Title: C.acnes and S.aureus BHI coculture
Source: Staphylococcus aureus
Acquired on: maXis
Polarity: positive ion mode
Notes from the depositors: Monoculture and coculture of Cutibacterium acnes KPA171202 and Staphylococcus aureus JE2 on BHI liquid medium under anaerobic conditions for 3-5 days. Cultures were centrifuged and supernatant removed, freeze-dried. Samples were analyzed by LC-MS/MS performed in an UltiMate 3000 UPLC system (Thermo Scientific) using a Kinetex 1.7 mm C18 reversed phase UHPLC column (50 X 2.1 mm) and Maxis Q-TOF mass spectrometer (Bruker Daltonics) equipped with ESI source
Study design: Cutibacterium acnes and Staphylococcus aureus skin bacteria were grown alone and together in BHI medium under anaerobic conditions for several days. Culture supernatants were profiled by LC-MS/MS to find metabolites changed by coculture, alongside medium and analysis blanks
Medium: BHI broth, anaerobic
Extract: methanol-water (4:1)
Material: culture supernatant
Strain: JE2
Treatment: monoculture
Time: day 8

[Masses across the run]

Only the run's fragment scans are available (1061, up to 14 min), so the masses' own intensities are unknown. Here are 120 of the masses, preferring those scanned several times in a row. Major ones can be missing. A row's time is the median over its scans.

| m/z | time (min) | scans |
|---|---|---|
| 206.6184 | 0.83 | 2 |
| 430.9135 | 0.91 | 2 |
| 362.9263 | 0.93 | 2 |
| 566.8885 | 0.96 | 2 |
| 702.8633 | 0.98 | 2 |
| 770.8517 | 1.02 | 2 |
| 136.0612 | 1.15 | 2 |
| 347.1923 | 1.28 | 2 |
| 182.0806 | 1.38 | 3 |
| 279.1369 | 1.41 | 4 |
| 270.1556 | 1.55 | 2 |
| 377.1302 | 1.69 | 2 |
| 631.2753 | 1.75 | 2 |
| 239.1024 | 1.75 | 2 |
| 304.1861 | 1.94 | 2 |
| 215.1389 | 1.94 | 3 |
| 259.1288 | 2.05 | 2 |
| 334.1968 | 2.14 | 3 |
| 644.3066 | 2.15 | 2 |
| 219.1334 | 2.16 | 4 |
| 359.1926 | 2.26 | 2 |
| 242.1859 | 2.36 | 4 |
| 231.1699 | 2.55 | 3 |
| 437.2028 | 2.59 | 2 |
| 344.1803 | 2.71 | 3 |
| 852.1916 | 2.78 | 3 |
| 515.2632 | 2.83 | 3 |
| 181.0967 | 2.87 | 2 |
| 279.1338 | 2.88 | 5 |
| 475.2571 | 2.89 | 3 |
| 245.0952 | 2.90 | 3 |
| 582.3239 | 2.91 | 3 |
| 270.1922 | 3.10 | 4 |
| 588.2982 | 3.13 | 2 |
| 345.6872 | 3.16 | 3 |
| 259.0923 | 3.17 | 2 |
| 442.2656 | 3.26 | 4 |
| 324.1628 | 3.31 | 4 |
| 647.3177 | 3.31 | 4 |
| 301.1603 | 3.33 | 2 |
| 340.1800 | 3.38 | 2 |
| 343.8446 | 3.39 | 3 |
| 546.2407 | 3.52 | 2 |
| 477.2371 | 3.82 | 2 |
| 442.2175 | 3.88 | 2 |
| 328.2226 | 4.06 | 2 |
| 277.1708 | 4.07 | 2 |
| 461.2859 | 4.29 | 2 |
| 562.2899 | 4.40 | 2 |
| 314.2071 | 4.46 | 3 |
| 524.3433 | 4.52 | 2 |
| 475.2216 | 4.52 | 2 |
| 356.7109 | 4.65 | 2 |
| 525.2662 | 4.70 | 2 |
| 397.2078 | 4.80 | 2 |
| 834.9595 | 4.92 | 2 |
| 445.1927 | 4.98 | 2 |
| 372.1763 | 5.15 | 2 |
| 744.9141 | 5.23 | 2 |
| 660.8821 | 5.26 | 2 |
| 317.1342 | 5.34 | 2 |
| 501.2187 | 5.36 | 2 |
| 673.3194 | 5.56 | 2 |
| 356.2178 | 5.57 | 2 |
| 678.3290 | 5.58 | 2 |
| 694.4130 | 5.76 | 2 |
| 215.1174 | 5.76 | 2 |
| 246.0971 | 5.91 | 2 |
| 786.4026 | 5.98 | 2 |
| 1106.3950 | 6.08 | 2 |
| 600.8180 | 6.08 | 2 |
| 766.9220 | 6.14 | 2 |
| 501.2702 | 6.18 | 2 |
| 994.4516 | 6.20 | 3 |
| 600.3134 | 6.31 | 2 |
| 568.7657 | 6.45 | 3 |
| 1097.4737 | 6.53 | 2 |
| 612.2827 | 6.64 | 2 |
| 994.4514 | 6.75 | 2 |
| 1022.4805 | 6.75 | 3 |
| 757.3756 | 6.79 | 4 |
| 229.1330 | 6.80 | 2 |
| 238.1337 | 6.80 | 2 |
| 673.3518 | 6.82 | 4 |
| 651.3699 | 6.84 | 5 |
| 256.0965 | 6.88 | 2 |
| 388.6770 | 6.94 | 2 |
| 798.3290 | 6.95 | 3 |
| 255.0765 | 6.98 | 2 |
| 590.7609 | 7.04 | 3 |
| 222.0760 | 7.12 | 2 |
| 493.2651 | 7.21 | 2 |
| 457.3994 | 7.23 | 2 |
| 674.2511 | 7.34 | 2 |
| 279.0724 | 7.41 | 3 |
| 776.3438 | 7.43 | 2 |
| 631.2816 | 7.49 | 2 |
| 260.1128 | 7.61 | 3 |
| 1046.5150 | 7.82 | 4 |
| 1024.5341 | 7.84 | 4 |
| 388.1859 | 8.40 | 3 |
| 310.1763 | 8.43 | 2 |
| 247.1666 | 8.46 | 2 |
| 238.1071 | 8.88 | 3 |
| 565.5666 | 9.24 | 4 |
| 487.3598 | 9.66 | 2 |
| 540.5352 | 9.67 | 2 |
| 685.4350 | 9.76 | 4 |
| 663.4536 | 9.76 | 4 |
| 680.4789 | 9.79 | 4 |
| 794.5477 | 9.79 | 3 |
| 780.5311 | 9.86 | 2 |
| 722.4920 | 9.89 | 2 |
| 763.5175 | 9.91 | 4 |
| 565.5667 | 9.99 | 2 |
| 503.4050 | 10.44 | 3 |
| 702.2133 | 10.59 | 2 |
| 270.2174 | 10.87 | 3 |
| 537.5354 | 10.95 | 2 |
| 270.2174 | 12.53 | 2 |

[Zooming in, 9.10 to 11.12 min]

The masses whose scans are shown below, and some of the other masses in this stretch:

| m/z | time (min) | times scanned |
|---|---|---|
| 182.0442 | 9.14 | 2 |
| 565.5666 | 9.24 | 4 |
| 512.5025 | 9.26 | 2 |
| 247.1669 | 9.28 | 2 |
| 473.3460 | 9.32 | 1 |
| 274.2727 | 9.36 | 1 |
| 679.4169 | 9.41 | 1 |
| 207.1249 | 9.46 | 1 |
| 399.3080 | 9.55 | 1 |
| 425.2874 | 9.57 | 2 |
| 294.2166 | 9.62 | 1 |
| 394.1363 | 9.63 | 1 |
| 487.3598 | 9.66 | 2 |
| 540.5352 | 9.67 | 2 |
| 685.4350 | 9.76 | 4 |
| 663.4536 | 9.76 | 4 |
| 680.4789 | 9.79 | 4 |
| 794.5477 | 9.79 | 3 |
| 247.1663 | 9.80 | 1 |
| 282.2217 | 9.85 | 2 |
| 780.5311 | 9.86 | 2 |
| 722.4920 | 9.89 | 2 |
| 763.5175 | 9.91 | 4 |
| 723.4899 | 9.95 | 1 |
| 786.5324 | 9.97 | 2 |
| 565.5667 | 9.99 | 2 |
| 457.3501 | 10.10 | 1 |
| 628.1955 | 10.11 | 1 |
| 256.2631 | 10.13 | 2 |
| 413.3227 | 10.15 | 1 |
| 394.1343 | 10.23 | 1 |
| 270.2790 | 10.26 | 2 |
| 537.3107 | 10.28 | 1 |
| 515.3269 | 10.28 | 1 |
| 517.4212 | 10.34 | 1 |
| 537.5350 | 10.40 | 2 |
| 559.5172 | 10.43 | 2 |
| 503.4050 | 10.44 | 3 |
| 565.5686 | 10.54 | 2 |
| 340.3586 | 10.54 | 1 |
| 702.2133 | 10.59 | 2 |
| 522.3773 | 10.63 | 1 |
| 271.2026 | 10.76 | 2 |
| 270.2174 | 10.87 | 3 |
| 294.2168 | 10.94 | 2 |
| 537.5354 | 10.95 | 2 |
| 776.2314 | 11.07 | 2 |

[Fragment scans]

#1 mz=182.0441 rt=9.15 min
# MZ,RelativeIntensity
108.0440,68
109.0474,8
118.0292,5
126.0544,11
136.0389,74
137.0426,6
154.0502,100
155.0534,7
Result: Best ion formula, uncertain: C8H8NO4+. The call may need more than this one scan. Estimated probability 0.81.
Peaks: m/z 108.0440 C6H6NO+ (loss of C2H2O3) | m/z 126.0544 C6H8NO2+ (loss of C2O2) | m/z 136.0389 C7H6NO2+ (loss of CH2O2)

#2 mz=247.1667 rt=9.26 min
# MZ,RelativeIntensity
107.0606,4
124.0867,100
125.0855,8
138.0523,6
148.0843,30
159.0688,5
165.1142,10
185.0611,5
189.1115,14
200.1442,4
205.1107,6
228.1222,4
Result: Best ion formula, uncertain: C12H19N6+. A better scan would help confirm this. Estimated probability 0.89.
Peaks: m/z 107.0606 C6H7N2+ (loss of C6H12N4) | m/z 124.0867 C6H10N3+ (loss of C6H9N3)

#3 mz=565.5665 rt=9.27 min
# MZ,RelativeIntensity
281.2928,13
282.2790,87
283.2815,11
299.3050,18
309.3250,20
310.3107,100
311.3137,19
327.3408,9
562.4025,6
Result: Composition C36H73N2O2+; not identified further. A better scan would help confirm this. Estimated probability 0.98.
Peaks: m/z 281.2928 C18H37N2+ | m/z 282.2790 C18H36NO+ | m/z 299.3050 C18H39N2O+ | m/z 309.3250 C20H41N2+

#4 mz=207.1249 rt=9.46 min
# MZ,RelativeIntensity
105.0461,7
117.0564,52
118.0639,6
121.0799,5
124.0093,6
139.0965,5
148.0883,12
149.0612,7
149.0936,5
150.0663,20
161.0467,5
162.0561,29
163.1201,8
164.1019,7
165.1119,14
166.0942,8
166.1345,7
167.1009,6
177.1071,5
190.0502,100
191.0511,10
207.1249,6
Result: Best ion formula, uncertain: C10H15N4O+. The call may need more than this one scan. Some main peaks are unassigned, so the spectrum may be mixed.

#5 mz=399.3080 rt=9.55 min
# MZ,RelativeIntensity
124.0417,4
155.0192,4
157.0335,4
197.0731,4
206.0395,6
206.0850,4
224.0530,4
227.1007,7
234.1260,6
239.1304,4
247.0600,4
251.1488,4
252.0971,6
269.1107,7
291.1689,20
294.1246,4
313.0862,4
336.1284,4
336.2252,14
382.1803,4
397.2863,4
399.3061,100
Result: Best ion formula, uncertain: C21H44NaO5+. This ion alone may not settle the call.

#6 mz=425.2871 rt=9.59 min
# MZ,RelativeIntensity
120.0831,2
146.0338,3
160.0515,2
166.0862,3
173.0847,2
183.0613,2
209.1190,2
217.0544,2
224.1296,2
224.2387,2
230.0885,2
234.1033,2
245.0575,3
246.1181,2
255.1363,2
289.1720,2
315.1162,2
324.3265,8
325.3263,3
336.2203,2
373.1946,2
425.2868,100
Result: By mass alone: 166.0862 C9H12NO2+.

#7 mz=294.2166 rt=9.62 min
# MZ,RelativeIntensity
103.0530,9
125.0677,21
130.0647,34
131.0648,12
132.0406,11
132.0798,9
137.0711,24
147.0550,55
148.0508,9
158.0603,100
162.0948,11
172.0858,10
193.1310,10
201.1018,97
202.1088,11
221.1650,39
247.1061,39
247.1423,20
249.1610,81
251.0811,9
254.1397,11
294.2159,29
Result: Best ion formula, uncertain: C16H28N3O2+. A better scan would help confirm this.

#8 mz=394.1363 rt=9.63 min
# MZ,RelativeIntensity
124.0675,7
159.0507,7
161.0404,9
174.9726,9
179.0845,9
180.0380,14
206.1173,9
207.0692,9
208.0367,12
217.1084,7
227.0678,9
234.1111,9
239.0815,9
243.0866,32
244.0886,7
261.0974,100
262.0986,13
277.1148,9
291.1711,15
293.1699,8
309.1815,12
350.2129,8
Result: Best ion formula, uncertain: C19H21N3NaO5+. Estimated probability 0.66.
Peaks: m/z 179.0845 C14H11+ | m/z 180.0380 C5H7N3NaO3+ | m/z 206.1173 C12H16NO2+ (loss of C7H5N2NaO3) | m/z 208.0367 C11H7NNaO2+ (loss of C8H14N2O3) | m/z 234.1111 C13H16NO3+ (loss of C6H5N2NaO2) | m/z 243.0866 C12H14NNaO3+• | m/z 261.0974 C14H15NO4+•

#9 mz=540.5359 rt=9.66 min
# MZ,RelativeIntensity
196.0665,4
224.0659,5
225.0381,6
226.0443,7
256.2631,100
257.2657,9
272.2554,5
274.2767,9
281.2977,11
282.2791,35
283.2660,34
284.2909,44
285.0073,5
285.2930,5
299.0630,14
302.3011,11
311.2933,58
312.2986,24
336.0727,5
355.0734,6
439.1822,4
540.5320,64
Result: Best ion formula, uncertain: C34H70NO3+. A better scan would help confirm this. Estimated probability 0.78.
Peaks: m/z 256.2631 C16H34NO+ | m/z 282.2791 C18H36NO+ | m/z 311.2933 C20H39O2+ | m/z 540.5320 precursor

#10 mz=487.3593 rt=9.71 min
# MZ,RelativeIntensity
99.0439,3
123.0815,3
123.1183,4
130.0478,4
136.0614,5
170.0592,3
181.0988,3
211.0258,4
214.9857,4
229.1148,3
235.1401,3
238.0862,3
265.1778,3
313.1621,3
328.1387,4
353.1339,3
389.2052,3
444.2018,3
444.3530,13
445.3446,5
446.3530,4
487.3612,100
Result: Neutral losses: HNCO to 444.3530. By mass alone: 99.0439 C5H7O2+.

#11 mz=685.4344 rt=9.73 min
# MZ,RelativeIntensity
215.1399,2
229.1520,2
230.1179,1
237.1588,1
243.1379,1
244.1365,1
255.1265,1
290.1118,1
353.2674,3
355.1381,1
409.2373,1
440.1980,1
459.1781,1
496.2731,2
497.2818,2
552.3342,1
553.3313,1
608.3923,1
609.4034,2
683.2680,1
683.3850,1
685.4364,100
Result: Best ion formula, uncertain: C42H63NaO4P+. This ion alone may not settle the call.

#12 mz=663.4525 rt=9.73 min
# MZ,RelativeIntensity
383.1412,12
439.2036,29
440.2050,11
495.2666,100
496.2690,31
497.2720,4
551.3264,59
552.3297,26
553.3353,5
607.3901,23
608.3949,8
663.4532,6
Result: Best ion formula, uncertain: C42H64O4P+. This ion alone may not settle the call.

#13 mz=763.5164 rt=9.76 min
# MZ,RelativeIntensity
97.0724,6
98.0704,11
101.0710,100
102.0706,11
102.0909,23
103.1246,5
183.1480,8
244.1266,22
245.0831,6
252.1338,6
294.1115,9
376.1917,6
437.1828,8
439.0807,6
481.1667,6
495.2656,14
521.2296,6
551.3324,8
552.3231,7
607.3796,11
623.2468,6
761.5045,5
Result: By mass alone: 102.0909 C5H12NO+, 101.0710 C4H9N2O+, 98.0704 C4H8N3+.

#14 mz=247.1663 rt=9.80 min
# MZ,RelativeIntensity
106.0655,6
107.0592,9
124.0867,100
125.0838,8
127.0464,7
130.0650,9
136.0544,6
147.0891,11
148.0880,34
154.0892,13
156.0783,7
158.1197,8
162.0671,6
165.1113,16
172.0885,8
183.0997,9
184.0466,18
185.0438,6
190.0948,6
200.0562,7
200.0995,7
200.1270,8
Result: Best ion formula, uncertain: C12H19N6+. Estimated probability 0.85.
Peaks: m/z 106.0655 C7H8N+ (loss of C5H11N5) | m/z 107.0592 C6H7N2+ (loss of C6H12N4) | m/z 124.0867 C6H10N3+ (loss of C6H9N3) | m/z 130.0650 C9H8N+ (loss of C3H11N5)

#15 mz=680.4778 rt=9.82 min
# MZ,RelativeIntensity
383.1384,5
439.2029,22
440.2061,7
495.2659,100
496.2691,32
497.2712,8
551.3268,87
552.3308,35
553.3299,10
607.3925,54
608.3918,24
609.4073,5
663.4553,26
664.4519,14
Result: Best ion formula, uncertain: C42H67NO4P+.

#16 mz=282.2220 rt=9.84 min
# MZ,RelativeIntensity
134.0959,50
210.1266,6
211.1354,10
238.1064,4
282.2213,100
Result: C20H28N+; most likely C20H27N as [M+H]+. No structure assigned. A better scan would help confirm this. Estimated probability 0.81.
Peaks: m/z 134.0959 C9H12N+ (loss of C11H16) | m/z 210.1266 C15H16N+ (loss of C5H12) | m/z 211.1354 C15H17N+• | m/z 282.2213 precursor

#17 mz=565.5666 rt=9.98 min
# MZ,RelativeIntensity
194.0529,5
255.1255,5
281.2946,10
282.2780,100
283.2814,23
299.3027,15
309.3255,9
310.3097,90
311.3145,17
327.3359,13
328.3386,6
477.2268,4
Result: [M+H]+ of C36H72N2O2; probably N-[2-(hexadecanoylamino)ethyl]octadecanamide, CCCCCCCCCCCCCCCCCC(=O)NCCNC(=O)CCCCCCCCCCCCCCC or a near isomer. Estimated probability 0.71.
Peaks: m/z 281.2946 C18H37N2+ | m/z 282.2780 C18H36NO+ | m/z 309.3255 C20H41N2+ | m/z 310.3097 C20H40NO+ | m/z 327.3359 C20H43N2O+

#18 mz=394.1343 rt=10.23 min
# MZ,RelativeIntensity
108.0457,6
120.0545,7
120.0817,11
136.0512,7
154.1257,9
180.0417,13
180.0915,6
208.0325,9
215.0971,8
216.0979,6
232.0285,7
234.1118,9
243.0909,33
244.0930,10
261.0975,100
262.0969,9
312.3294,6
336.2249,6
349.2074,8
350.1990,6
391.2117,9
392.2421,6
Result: By mass alone: 120.0545 C6H6N3+.

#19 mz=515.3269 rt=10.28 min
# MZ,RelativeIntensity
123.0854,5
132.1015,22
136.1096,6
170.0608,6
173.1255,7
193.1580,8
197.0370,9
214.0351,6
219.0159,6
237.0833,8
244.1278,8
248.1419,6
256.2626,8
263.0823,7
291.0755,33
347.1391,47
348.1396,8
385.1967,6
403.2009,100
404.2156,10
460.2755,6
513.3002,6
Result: C31H48O4P+; most likely C31H47O4P as [M+H]+. No structure assigned. A better scan would help confirm this. Estimated probability 0.82.
Peaks: m/z 193.1580 C13H21O+ | m/z 263.0823 C14H16O3P+ | m/z 291.0755 C15H16O4P+ | m/z 347.1391 C19H24O4P+ (loss of C12H24) | m/z 403.2009 C23H32O4P+ (loss of C8H16)
Candidates for C31H47O4P [M+H]+, with the chance of each: CC(=O)CP(=O)(Oc1ccc(C(C)(C)C)cc1C(C)(C)C)Oc1ccc(C(C)(C)C)cc1C(C)(C)C (in silico), p=0.05 | CC(C)(C)c1cc2c(c(C(C)(C)C)c1)OP(=O)(O)Oc1c(cc(C(C)(C)C)cc1C(C)(C)C)CCC2, p=0.05 | other, p=0.90

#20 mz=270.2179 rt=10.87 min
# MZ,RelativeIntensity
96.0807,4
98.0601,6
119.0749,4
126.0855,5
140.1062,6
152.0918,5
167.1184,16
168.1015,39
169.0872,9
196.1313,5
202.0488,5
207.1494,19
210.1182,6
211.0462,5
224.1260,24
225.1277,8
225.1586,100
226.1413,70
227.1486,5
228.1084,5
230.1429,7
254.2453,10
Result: Composition C14H28N3O2+; not identified further. A better scan would help confirm this.

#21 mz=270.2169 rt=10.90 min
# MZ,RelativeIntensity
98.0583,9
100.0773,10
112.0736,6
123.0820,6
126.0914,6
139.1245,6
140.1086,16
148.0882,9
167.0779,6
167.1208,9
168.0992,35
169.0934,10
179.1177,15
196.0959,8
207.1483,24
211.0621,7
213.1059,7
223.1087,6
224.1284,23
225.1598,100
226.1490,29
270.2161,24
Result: Composition C14H28N3O2+; not identified further. A better scan would help confirm this.

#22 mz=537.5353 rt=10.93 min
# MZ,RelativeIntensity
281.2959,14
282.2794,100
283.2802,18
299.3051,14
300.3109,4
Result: Best ion formula, uncertain: C34H69N2O2+. A better scan would help confirm this.

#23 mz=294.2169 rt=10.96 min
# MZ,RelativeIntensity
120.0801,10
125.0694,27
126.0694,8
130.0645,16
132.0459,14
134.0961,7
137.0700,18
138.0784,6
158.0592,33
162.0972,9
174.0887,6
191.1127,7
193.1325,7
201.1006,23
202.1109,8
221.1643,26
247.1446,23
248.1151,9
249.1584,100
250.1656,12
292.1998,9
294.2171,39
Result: Best ion formula, uncertain: C16H28N3O2+. Estimated probability 0.54.
Peaks: m/z 120.0801 C8H10N+ (loss of C8H18N2O2) | m/z 125.0694 C6H9N2O+ (loss of C10H19NO) | m/z 130.0645 C9H8N+ | m/z 134.0961 C9H12N+ (loss of C7H16N2O2) | m/z 137.0700 C7H9N2O+ (loss of C9H19NO) | m/z 158.0592 C10H8NO+ | m/z 193.1325 C11H17N2O+ (loss of C5H11NO) | m/z 221.1643 C13H21N2O+ (loss of C3H7NO) | m/z 249.1584 C14H21N2O2+ (loss of C2H7N) | m/z 250.1656 C14H22N2O2+• | m/z 294.2171 precursor

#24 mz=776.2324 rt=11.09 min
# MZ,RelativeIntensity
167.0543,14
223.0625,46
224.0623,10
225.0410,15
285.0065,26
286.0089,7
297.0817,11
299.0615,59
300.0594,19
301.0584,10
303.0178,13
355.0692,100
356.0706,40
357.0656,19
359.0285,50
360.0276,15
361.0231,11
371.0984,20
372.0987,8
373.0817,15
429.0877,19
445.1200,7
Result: Reads as siloxane background ion. Estimated probability 0.95.

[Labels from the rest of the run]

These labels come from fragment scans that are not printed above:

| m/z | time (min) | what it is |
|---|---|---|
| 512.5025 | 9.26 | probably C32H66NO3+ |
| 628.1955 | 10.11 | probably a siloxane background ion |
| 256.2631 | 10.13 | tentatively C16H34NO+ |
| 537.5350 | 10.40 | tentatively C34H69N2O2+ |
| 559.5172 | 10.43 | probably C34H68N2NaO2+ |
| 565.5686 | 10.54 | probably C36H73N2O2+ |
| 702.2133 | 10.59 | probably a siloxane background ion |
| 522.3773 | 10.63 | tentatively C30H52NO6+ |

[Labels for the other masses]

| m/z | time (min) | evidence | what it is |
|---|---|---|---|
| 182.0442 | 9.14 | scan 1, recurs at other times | tentatively C8H8NO4+ (perhaps background, or a peak's tail) |
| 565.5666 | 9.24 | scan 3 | probably C36H73N2O2+ |
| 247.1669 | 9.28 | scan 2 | tentatively C12H19N6+ |
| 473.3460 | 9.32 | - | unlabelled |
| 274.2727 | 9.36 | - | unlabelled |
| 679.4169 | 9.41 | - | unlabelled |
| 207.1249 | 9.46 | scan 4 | tentatively C10H15N4O+ (the spectrum may be mixed) |
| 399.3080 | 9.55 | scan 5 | tentatively C21H44NaO5+ |
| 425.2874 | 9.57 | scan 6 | unlabelled |
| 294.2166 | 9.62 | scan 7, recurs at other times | tentatively C16H28N3O2+ (perhaps background, or a peak's tail) |
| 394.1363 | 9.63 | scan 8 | tentatively C19H21N3NaO5+ |
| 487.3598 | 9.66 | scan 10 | unlabelled |
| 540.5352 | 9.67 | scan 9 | tentatively C34H70NO3+ |
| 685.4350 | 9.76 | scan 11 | tentatively C42H63NaO4P+ |
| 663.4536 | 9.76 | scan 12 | tentatively C42H64O4P+ |
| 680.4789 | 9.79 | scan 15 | tentatively C42H67NO4P+ |
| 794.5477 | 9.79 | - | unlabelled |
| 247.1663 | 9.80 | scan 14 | tentatively C12H19N6+ |
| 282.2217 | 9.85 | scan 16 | probably C20H27N [M+H]+ |
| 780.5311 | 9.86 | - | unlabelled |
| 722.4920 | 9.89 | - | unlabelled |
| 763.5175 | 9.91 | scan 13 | unlabelled |
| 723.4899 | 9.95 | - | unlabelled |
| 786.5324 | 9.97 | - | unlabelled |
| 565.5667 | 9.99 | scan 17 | likely N-[2-(hexadecanoylamino)ethyl]octadecanamide or an isomer, C36H72N2O2 [M+H]+, usually a lab contaminant |
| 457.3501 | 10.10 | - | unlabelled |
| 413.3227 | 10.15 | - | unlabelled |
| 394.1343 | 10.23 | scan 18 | unlabelled |
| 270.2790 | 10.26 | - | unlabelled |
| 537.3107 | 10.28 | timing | probably [M+Na]+ of the molecule that gives 515.3269 (C31H47O4P) |
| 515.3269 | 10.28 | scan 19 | probably C31H47O4P [M+H]+ |
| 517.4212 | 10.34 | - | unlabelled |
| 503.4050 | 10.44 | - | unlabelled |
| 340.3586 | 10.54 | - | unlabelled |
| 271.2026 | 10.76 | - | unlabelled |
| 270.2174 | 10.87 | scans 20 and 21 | probably C14H28N3O2+ |
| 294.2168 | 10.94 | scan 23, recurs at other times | tentatively C16H28N3O2+ (perhaps background, or a peak's tail) |
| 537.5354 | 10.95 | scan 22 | tentatively C34H69N2O2+ |
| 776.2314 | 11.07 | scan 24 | probably a siloxane background ion |

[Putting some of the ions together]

- At 10.28 min, 2 masses probably come from one molecule, C31H47O4P: 515.3269 [M+H]+ and 537.3107 [M+Na]+.